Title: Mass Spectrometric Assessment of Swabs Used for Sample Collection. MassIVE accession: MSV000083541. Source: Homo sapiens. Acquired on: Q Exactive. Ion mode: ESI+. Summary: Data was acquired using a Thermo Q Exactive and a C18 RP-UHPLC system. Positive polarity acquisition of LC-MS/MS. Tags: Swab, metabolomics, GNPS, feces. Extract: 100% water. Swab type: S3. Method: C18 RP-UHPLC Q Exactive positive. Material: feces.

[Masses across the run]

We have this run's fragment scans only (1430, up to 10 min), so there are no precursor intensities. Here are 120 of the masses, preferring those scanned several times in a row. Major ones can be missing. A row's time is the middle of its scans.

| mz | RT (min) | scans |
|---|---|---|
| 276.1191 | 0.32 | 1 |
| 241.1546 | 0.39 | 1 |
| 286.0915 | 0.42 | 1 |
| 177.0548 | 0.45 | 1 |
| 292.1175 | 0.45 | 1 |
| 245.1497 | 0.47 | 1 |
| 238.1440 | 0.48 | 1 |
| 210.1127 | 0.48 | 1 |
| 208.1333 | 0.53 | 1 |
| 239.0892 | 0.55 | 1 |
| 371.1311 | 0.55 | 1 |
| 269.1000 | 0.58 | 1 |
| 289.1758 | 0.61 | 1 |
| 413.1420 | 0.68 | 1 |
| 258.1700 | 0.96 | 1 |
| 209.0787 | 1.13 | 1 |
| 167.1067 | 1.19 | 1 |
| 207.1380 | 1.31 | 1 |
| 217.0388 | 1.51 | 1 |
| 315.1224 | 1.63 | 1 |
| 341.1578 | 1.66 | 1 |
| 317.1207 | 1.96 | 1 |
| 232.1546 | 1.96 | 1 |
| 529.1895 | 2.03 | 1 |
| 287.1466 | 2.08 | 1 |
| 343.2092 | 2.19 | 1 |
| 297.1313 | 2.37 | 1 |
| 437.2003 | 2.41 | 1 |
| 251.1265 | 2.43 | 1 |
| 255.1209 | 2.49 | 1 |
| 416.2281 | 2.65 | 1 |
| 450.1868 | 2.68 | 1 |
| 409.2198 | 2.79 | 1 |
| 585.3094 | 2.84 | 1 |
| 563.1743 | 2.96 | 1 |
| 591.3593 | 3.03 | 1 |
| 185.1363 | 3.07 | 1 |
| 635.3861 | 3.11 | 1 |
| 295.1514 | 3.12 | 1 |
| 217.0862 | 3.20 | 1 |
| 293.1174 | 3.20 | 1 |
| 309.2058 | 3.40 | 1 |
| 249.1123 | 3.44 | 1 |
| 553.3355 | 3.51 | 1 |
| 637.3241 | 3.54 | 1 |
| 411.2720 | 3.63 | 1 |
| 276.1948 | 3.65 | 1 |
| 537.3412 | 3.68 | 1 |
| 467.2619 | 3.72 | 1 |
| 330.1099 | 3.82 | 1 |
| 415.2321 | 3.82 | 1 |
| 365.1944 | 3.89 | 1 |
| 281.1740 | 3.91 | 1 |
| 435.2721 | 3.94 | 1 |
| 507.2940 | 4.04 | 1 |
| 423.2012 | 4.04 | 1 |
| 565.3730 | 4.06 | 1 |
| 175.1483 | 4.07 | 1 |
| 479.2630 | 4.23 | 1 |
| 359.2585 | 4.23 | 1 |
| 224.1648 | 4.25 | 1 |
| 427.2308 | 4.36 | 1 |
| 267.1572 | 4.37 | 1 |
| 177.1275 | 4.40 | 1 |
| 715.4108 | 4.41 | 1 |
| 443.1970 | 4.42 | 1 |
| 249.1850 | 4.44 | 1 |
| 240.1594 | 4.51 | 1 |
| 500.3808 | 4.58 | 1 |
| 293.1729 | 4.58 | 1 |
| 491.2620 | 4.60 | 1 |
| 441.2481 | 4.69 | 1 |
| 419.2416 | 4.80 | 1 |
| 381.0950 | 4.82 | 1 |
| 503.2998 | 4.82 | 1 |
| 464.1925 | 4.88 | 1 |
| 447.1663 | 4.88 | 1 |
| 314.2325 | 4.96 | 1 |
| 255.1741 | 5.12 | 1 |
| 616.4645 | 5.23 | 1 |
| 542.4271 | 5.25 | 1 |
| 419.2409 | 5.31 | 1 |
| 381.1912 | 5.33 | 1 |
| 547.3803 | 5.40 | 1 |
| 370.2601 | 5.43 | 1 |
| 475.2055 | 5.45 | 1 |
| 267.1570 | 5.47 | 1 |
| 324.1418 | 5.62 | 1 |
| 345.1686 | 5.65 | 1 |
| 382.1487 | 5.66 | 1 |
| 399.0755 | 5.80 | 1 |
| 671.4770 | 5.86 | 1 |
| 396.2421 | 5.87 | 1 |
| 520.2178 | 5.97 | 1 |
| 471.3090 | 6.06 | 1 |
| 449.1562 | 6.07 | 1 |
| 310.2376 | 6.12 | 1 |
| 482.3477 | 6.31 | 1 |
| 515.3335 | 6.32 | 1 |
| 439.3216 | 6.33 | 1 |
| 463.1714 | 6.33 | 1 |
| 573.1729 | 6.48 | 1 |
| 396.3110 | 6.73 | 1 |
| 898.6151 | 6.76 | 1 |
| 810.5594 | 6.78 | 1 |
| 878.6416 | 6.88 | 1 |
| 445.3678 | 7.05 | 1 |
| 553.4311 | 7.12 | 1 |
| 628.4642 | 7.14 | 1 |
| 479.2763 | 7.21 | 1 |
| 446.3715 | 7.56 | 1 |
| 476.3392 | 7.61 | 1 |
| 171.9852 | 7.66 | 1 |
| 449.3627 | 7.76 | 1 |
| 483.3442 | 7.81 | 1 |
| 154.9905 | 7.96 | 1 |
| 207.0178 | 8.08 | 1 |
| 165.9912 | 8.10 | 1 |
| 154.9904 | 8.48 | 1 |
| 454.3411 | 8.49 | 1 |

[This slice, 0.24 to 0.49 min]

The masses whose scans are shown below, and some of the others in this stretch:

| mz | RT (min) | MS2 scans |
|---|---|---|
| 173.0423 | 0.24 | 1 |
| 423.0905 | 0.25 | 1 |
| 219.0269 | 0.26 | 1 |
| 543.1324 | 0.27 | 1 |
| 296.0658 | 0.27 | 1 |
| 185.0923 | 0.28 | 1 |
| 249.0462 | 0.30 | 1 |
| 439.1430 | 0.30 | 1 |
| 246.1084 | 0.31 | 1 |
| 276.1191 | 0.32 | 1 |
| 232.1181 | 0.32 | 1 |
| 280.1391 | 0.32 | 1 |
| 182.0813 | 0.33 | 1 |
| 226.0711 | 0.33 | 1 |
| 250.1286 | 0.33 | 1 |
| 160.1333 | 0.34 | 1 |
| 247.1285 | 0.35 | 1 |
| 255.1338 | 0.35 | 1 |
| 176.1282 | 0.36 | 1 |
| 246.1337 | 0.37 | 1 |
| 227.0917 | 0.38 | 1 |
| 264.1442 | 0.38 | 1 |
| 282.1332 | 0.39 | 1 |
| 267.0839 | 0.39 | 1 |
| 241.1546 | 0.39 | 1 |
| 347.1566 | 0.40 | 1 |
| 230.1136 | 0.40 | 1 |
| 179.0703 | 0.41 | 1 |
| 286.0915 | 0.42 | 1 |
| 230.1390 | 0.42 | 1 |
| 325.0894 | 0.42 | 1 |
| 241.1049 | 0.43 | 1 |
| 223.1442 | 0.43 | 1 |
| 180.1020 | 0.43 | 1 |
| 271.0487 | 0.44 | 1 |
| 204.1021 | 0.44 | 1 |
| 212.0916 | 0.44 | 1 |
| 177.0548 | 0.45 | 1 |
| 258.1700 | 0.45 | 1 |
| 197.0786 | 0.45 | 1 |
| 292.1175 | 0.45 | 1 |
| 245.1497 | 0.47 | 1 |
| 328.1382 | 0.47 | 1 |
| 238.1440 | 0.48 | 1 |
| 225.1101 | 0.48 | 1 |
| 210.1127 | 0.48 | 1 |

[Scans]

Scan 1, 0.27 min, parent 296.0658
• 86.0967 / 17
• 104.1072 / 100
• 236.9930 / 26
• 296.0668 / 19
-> Glycero-3-phosphocholine, C[N+](C)(C)CCOP(=O)([O-])OCC(O)CO; C8H20NO6P, [M+K]+. No standard was run. Class: Glycerophospholipids.
Ranked candidates for C8H20NO6P [M+K]+: Glycero-3-phosphocholine, C[N+](C)(C)CCOP(=O)([O-])OCC(O)CO (0.95) | not listed (0.05)
Assigned peaks: 296.0668 C8H20KNO6P+ (precursor) | 236.9930 C5H11KO6P+ from *CCOP(=O)([O-])OCC(O)CO | 104.1072 C5H14NO+ choline | 86.0967 C5H12N+

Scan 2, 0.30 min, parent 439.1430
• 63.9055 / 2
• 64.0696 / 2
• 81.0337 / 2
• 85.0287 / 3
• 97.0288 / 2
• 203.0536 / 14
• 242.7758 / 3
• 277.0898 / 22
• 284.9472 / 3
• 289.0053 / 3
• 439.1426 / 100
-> Likely formula C15H28O13 ([M+Na]+, ion C15H28NaO13+).
Assigned peaks: 439.1426 C15H28NaO13+ (precursor) | 277.0898 C9H18NaO8+ | 203.0536 C6H12NaO6+ | 97.0288 C5H5O2+ | 85.0287 C4H5O2+ | 81.0337 C5H5O+

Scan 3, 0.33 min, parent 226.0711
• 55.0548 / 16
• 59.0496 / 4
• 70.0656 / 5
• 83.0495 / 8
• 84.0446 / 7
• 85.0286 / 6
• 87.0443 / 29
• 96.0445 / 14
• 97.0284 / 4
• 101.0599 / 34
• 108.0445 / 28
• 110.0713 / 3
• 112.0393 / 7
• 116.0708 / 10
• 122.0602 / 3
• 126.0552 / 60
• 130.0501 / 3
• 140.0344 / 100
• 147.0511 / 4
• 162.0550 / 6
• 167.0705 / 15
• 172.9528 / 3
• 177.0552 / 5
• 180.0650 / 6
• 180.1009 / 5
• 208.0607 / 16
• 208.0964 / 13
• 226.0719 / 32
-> The ion is C10H12NO5+.
Assigned peaks: 226.0719 C10H12NO5+ (precursor) | 208.0607 C10H10NO4+ | 180.0650 C9H10NO3+ | 167.0705 C9H11O3+ | 162.0550 C9H8NO2+ | 140.0344 C6H6NO3+ | 126.0552 C6H8NO2+ | 112.0393 C5H6NO2+ | 108.0445 C6H6NO+ | 101.0599 C5H9O2+ | 97.0284 C5H5O2+ | 96.0445 C5H6NO+ | 87.0443 C4H7O2+ | 85.0286 C4H5O2+ | 84.0446 C4H6NO+ | 83.0495 C5H7O+ | 70.0656 C4H8N+ | 55.0548 C4H7+

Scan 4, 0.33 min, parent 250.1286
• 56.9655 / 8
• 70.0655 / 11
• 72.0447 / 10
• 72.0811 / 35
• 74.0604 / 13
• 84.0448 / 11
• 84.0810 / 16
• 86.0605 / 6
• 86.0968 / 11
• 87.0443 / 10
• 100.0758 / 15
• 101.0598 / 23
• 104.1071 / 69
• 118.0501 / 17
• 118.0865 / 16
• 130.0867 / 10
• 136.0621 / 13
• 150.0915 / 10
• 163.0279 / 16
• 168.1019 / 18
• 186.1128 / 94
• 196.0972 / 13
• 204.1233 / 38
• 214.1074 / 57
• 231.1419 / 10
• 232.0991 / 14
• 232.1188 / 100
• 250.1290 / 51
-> Likely formula C10H19NO6 ([M+H]+, ion C10H20NO6+).
Ranked candidates for C10H19NO6 [M+H]+: CC(C)C(NCC1(O)OCC(O)C1O)C(=O)O (in silico) (0.12) | CC(C)C(NCC(=O)C(O)C(O)CO)C(=O)O (0.08) | not listed (0.80)
Assigned peaks: 250.1290 C10H20NO6+ (precursor) | 232.1188 C10H18NO5+ | 214.1074 C10H16NO4+ | 204.1233 C9H18NO4+ | 196.0972 C10H14NO3+ | 186.1128 C9H16NO3+ | 168.1019 C9H14NO2+ | 150.0915 C9H12NO+ | 130.0867 C6H12NO2+ | 118.0865 C5H12NO2+ | 118.0501 C4H8NO3+ | 104.1071 C5H14NO+ | 101.0598 C5H9O2+ | 100.0758 C5H10NO+ | 87.0443 C4H7O2+ | 86.0968 C5H12N+ | 86.0605 C4H8NO+ | 84.0810 C5H10N+ | 84.0448 C4H6NO+ | 74.0604 C3H8NO+ | 72.0811 C4H10N+ | 72.0447 C3H6NO+ | 70.0655 C4H8N+

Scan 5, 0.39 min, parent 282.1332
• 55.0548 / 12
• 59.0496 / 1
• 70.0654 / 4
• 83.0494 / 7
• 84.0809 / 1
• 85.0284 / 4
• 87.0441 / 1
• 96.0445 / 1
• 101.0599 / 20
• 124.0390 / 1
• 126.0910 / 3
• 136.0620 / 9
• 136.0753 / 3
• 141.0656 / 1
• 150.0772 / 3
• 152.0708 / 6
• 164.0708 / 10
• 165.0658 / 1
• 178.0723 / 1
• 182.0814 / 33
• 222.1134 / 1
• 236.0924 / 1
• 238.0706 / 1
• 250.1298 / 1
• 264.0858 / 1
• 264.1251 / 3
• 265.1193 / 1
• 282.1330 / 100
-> Tentative composition C14H20NO5+. Another ion of the same compound would help confirm this.
Assigned peaks: 282.1330 C14H20NO5+ (precursor) | 182.0814 C9H12NO3+ | 164.0708 C9H10NO2+ | 152.0708 C8H10NO2+ | 150.0772 C5H12NO4+ | 136.0753 C8H10NO+ | 126.0910 C7H12NO+ | 101.0599 C5H9O2+ | 85.0284 C4H5O2+ | 83.0494 C5H7O+ | 70.0654 C4H8N+ | 55.0548 C4H7+

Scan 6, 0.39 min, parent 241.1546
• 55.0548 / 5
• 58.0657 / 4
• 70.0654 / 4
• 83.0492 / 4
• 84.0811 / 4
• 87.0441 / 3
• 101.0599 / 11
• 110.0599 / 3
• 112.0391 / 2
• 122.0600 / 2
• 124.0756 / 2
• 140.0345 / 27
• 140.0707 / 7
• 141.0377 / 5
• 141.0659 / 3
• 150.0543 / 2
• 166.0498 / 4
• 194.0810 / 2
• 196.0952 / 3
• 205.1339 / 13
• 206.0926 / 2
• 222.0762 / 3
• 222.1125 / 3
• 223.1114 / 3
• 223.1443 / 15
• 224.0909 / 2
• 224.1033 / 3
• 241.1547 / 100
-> The ion is C12H21N2O3+.
Assigned peaks: 241.1547 C12H21N2O3+ (precursor) | 223.1443 C12H19N2O2+ | 205.1339 C12H17N2O+ | 141.0659 C6H9N2O2+ | 140.0707 C7H10NO2+ | 140.0345 C6H6NO3+ | 124.0756 C7H10NO+ | 122.0600 C7H8NO+ | 112.0391 C5H6NO2+ | 110.0599 C6H8NO+ | 101.0599 C5H9O2+ | 87.0441 C4H7O2+ | 84.0811 C5H10N+ | 83.0492 C5H7O+ | 70.0654 C4H8N+ | 58.0657 C3H8N+ | 55.0548 C4H7+

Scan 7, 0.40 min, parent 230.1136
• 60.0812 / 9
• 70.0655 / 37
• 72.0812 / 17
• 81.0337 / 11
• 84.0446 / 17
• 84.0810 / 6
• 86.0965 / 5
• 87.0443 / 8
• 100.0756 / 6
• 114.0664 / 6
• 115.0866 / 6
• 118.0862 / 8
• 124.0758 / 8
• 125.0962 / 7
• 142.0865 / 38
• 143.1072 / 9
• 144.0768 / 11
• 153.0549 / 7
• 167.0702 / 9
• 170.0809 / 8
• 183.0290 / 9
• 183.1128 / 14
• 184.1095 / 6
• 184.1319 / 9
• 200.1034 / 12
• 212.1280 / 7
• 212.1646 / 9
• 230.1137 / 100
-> Tentative composition C9H16N3O4+.
Assigned peaks: 230.1137 C9H16N3O4+ (precursor) | 200.1034 C8H14N3O3+ | 170.0809 C8H12NO3+ | 153.0549 C8H9O3+ | 144.0768 C5H10N3O2+ | 143.1072 C8H15O2+ | 142.0865 C7H12NO2+ | 125.0962 C8H13O+ | 124.0758 C7H10NO+ | 118.0862 C5H12NO2+ | 115.0866 C5H11N2O+ | 114.0664 C4H8N3O+ | 100.0756 C5H10NO+ | 87.0443 C4H7O2+ | 86.0965 C5H12N+ | 84.0810 C5H10N+ | 84.0446 C4H6NO+ | 81.0337 C5H5O+ | 72.0812 C4H10N+ | 70.0655 C4H8N+ | 60.0812 C3H10N+

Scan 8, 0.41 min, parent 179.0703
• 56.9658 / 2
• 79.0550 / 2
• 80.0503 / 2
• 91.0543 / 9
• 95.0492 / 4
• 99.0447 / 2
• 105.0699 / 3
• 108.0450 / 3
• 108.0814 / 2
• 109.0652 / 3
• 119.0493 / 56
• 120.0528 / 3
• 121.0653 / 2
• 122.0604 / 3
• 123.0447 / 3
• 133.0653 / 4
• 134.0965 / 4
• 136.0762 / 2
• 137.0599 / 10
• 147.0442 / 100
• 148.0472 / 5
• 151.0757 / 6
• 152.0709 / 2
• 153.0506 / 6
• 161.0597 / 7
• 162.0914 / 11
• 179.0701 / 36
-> [M+H]+ of C10H10O3; best candidate, uncertain: Methyl 4-hydroxycinnamate, COC(=O)C=Cc1ccc(O)cc1. Class: Cinnamic acids and derivatives.
Ranked candidates for C10H10O3 [M+H]+: Methyl 4-hydroxycinnamate, COC(=O)C=Cc1ccc(O)cc1 (0.63) | methyl (2E)-3-(3-hydroxyphenyl)acrylate, COC(=O)C=Cc1cccc(O)c1 (0.04) | not listed (0.33)
Assigned peaks: 179.0701 C10H11O3+ (precursor) | 161.0597 C10H9O2+ | 151.0757 C9H11O2+ | 147.0442 C9H7O2+ | 137.0599 C8H9O2+ | 133.0653 C9H9O+ | 119.0493 C8H7O+ | 91.0543 C7H7+

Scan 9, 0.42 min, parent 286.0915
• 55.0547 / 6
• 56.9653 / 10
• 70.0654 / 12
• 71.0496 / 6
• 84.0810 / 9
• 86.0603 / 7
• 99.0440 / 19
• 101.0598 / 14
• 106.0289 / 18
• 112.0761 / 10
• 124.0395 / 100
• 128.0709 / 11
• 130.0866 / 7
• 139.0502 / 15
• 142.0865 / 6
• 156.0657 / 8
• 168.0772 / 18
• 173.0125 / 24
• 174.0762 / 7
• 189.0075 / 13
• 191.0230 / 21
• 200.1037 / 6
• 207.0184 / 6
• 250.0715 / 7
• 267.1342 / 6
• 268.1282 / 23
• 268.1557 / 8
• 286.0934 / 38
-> The ion is C12H16NO7+. This scan alone may not settle the call.
Assigned peaks: 286.0934 C12H16NO7+ (precursor) | 250.0715 C12H12NO5+ | 174.0762 C7H12NO4+ | 156.0657 C7H10NO3+ | 142.0865 C7H12NO2+ | 130.0866 C6H12NO2+ | 128.0709 C6H10NO2+ | 124.0395 C6H6NO2+ | 112.0761 C6H10NO+ | 106.0289 C6H4NO+ | 101.0598 C5H9O2+ | 99.0440 C5H7O2+ | 86.0603 C4H8NO+ | 84.0810 C5H10N+ | 71.0496 C4H7O+ | 70.0654 C4H8N+ | 55.0547 C4H7+

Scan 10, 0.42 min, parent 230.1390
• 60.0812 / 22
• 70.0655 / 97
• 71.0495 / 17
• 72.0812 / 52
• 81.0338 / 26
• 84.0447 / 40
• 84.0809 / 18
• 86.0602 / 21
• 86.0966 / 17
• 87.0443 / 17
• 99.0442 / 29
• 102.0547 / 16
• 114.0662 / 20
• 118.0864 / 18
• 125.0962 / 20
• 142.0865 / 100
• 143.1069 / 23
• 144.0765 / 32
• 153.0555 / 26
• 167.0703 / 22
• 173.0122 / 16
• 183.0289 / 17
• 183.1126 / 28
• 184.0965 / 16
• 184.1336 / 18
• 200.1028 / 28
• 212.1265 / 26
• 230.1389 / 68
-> The ion is C11H20NO4+.
Assigned peaks: 230.1389 C11H20NO4+ (precursor) | 184.1336 C10H18NO2+ | 184.0965 C9H14NO3+ | 167.0703 C9H11O3+ | 153.0555 C8H9O3+ | 143.1069 C8H15O2+ | 142.0865 C7H12NO2+ | 125.0962 C8H13O+ | 118.0864 C5H12NO2+ | 102.0547 C4H8NO2+ | 99.0442 C5H7O2+ | 87.0443 C4H7O2+ | 86.0966 C5H12N+ | 86.0602 C4H8NO+ | 84.0809 C5H10N+ | 84.0447 C4H6NO+ | 81.0338 C5H5O+ | 72.0812 C4H10N+ | 71.0495 C4H7O+ | 70.0655 C4H8N+ | 60.0812 C3H10N+

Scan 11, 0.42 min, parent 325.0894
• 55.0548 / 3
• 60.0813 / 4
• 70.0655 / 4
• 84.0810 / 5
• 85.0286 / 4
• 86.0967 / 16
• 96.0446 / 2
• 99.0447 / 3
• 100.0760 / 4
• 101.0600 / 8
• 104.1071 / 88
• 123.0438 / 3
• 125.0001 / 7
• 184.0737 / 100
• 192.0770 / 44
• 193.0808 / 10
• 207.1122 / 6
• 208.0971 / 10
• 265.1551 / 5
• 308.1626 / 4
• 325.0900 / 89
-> Low-mass fragments fit 104.1071 C5H14NO+, 101.0600 C5H9O2+, 86.0967 C5H12N+, 84.0810 C5H10N+. Commonly read as 104.1071 (choline), though other structures fit.

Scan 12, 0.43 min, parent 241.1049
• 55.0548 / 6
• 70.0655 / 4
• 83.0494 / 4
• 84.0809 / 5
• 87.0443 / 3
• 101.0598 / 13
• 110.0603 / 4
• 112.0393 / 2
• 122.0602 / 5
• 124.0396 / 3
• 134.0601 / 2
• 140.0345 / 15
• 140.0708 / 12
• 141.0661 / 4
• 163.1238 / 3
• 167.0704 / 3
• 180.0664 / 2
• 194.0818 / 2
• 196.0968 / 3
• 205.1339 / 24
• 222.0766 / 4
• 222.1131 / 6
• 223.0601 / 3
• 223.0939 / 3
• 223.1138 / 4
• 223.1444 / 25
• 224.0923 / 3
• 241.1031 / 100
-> Precursor loses H2O to 223.0939. Low-mass fragments fit 122.0602 C7H8NO+, 110.0603 C6H8NO+, 101.0598 C5H9O2+, 87.0443 C4H7O2+, 84.0809 C5H10N+, 83.0494 C5H7O+, 70.0655 C4H8N+, 55.0548 C4H7+. Commonly read as 84.0809 (lysine or pipecolate immonium), though other structures fit.

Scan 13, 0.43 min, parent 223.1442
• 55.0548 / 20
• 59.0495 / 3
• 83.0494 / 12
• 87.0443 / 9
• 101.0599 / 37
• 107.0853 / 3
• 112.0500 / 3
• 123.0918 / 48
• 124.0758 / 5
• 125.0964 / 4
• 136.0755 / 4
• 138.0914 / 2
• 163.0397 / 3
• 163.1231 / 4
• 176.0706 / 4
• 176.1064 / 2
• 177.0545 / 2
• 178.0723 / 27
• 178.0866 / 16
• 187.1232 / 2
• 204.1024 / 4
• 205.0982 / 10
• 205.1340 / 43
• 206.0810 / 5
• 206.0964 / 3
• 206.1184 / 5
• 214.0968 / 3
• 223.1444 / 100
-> The ion is C12H19N2O2+.
Assigned peaks: 223.1444 C12H19N2O2+ (precursor) | 206.1184 C12H16NO2+ | 205.1340 C12H17N2O+ | 178.0866 C10H12NO2+ | 163.1231 C10H15N2+ | 136.0755 C8H10NO+ | 124.0758 C7H10NO+ | 123.0918 C7H11N2+ | 107.0853 C8H11+ | 101.0599 C5H9O2+ | 87.0443 C4H7O2+ | 83.0494 C5H7O+ | 59.0495 C3H7O+ | 55.0548 C4H7+

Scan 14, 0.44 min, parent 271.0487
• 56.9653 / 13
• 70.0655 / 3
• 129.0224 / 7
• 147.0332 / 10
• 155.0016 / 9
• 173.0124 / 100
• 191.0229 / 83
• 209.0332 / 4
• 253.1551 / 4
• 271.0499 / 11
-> Reads as metal adduct ion.

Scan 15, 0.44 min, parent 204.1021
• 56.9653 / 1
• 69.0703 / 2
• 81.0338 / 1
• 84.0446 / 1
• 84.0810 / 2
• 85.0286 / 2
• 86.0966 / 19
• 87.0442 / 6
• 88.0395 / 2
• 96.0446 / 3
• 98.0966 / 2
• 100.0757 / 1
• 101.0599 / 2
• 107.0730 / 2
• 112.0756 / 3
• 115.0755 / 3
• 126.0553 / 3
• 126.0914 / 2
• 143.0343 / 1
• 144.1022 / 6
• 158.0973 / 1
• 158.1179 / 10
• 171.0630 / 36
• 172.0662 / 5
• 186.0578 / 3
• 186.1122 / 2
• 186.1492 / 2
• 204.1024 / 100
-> Tentative composition C12H14NO2+. Another ion of the same compound would help confirm this.

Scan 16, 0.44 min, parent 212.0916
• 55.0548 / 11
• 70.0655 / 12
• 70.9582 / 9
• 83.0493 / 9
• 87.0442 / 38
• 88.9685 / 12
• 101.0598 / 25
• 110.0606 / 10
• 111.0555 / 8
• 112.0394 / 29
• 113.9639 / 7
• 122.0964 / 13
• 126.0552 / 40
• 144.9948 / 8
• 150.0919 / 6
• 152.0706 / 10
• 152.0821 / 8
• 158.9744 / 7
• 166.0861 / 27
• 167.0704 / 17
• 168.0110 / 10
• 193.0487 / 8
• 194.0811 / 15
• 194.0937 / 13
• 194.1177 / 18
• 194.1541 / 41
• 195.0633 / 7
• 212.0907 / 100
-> Likely formula C10H13NO4 ([M+H]+, ion C10H14NO4+).
Assigned peaks: 212.0907 C10H14NO4+ (precursor) | 194.0811 C10H12NO3+ | 167.0704 C9H11O3+ | 166.0861 C9H12NO2+ | 152.0706 C8H10NO2+ | 150.0919 C9H12NO+ | 126.0552 C6H8NO2+ | 122.0964 C8H12N+ | 112.0394 C5H6NO2+ | 110.0606 C6H8NO+ | 101.0598 C5H9O2+ | 87.0442 C4H7O2+ | 83.0493 C5H7O+ | 70.0655 C4H8N+ | 55.0548 C4H7+

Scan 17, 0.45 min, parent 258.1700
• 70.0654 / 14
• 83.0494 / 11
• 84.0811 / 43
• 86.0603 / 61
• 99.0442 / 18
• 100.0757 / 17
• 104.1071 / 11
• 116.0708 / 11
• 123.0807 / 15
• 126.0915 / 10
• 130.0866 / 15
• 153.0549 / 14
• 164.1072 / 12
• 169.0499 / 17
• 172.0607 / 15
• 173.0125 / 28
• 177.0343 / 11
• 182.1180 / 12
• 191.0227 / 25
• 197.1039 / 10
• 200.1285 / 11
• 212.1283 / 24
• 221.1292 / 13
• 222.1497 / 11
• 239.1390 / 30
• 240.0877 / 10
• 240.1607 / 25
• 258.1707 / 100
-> Likely formula C13H23NO4 ([M+H]+, ion C13H24NO4+).
Assigned peaks: 258.1707 C13H24NO4+ (precursor) | 240.1607 C13H22NO3+ | 222.1497 C13H20NO2+ | 212.1283 C11H18NO3+ | 200.1285 C10H18NO3+ | 182.1180 C10H16NO2+ | 172.0607 C7H10NO4+ | 164.1072 C10H14NO+ | 130.0866 C6H12NO2+ | 126.0915 C7H12NO+ | 123.0807 C8H11O+ | 116.0708 C5H10NO2+ | 104.1071 C5H14NO+ | 100.0757 C5H10NO+ | 99.0442 C5H7O2+ | 86.0603 C4H8NO+ | 84.0811 C5H10N+ | 83.0494 C5H7O+ | 70.0654 C4H8N+

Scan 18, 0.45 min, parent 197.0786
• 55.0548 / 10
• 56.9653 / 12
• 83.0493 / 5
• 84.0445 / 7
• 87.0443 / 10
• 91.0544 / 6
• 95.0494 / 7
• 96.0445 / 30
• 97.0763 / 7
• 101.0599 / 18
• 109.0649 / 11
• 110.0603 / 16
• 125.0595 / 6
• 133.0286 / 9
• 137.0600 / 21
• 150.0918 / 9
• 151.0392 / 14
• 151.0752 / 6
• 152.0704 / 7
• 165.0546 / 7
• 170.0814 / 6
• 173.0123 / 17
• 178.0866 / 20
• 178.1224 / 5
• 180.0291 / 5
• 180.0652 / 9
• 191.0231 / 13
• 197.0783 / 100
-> Low-mass fragments fit 101.0599 C5H9O2+, 87.0443 C4H7O2+, 83.0493 C5H7O+, 55.0548 C4H7+.

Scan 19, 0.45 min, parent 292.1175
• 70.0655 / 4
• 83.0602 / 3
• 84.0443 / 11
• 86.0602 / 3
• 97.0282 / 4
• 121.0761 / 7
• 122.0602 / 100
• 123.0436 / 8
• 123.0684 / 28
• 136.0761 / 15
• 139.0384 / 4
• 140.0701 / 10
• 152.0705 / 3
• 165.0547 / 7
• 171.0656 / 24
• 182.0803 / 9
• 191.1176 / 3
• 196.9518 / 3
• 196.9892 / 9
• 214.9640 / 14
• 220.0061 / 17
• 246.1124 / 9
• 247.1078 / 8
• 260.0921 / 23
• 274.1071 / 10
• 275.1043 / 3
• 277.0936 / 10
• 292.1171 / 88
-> The ion is C15H18NO5+. This scan alone may not settle the call.
Assigned peaks: 292.1171 C15H18NO5+ (precursor) | 274.1071 C15H16NO4+ | 260.0921 C14H14NO4+ | 246.1124 C14H16NO3+ | 171.0656 C8H11O4+ | 165.0547 C9H9O3+ | 140.0701 C7H10NO2+ | 136.0761 C8H10NO+ | 123.0684 C7H9NO+• | 123.0436 C7H7O2+ | 122.0602 C7H8NO+ | 84.0443 C4H6NO+

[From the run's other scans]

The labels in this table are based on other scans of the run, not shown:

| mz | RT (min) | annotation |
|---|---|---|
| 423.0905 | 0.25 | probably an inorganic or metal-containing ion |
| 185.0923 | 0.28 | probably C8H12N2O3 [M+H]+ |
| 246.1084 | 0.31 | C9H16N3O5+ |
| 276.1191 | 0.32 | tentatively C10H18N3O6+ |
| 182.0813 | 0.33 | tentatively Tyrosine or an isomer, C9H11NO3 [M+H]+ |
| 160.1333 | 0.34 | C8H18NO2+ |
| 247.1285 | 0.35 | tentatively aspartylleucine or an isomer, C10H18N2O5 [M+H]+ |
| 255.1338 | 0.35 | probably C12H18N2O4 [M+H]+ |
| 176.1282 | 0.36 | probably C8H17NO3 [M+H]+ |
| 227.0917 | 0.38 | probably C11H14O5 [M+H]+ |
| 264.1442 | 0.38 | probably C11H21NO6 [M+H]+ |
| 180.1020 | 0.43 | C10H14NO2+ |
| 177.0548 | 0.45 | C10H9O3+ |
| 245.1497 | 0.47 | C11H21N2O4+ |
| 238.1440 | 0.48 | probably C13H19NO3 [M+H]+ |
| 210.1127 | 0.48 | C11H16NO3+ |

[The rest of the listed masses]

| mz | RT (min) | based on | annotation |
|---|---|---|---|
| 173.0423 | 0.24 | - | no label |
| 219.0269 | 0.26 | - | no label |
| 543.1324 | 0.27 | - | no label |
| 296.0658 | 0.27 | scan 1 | Glycero-3-phosphocholine, C8H20NO6P [M+K]+ |
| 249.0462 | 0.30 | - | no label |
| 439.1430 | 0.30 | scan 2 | probably C15H28O13 [M+Na]+ |
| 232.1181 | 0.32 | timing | probably [M+H-H2O]+ of the molecule that gives 250.1286 (C10H19NO6) |
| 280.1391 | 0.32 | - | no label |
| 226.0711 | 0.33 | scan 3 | C10H12NO5+ |
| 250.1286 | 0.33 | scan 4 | probably C10H19NO6 [M+H]+ |
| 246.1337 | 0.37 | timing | probably [M+H-H2O]+ of the molecule that gives 264.1442 (C11H21NO6) |
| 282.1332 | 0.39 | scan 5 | tentatively C14H20NO5+ |
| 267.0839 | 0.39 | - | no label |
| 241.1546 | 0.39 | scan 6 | C12H21N2O3+ |
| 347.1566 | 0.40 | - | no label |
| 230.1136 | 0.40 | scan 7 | tentatively C9H16N3O4+ |
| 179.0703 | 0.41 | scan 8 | tentatively Methyl 4-hydroxycinnamate, C10H10O3 [M+H]+ |
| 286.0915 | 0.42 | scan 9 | probably C12H16NO7+ |
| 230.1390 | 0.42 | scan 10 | C11H20NO4+ |
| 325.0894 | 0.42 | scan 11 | no label |
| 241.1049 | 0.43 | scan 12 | no label |
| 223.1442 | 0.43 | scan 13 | C12H19N2O2+ |
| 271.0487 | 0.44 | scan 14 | probably a metal adduct ion |
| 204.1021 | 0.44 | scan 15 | tentatively C12H14NO2+ |
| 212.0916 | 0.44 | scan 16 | probably C10H13NO4 [M+H]+ |
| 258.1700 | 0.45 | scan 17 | probably C13H23NO4 [M+H]+ |
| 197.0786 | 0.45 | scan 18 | no label |
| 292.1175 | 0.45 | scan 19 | probably C15H18NO5+ |
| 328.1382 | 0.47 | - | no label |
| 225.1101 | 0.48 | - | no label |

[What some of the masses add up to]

- At 0.33 min, 2 masses probably come from one molecule, C10H19NO6: 250.1286 [M+H]+ and 232.1181 [M+H-H2O]+.
- At 0.38 min, 2 masses probably come from one molecule, C11H21NO6: 264.1442 [M+H]+ and 246.1337 [M+H-H2O]+.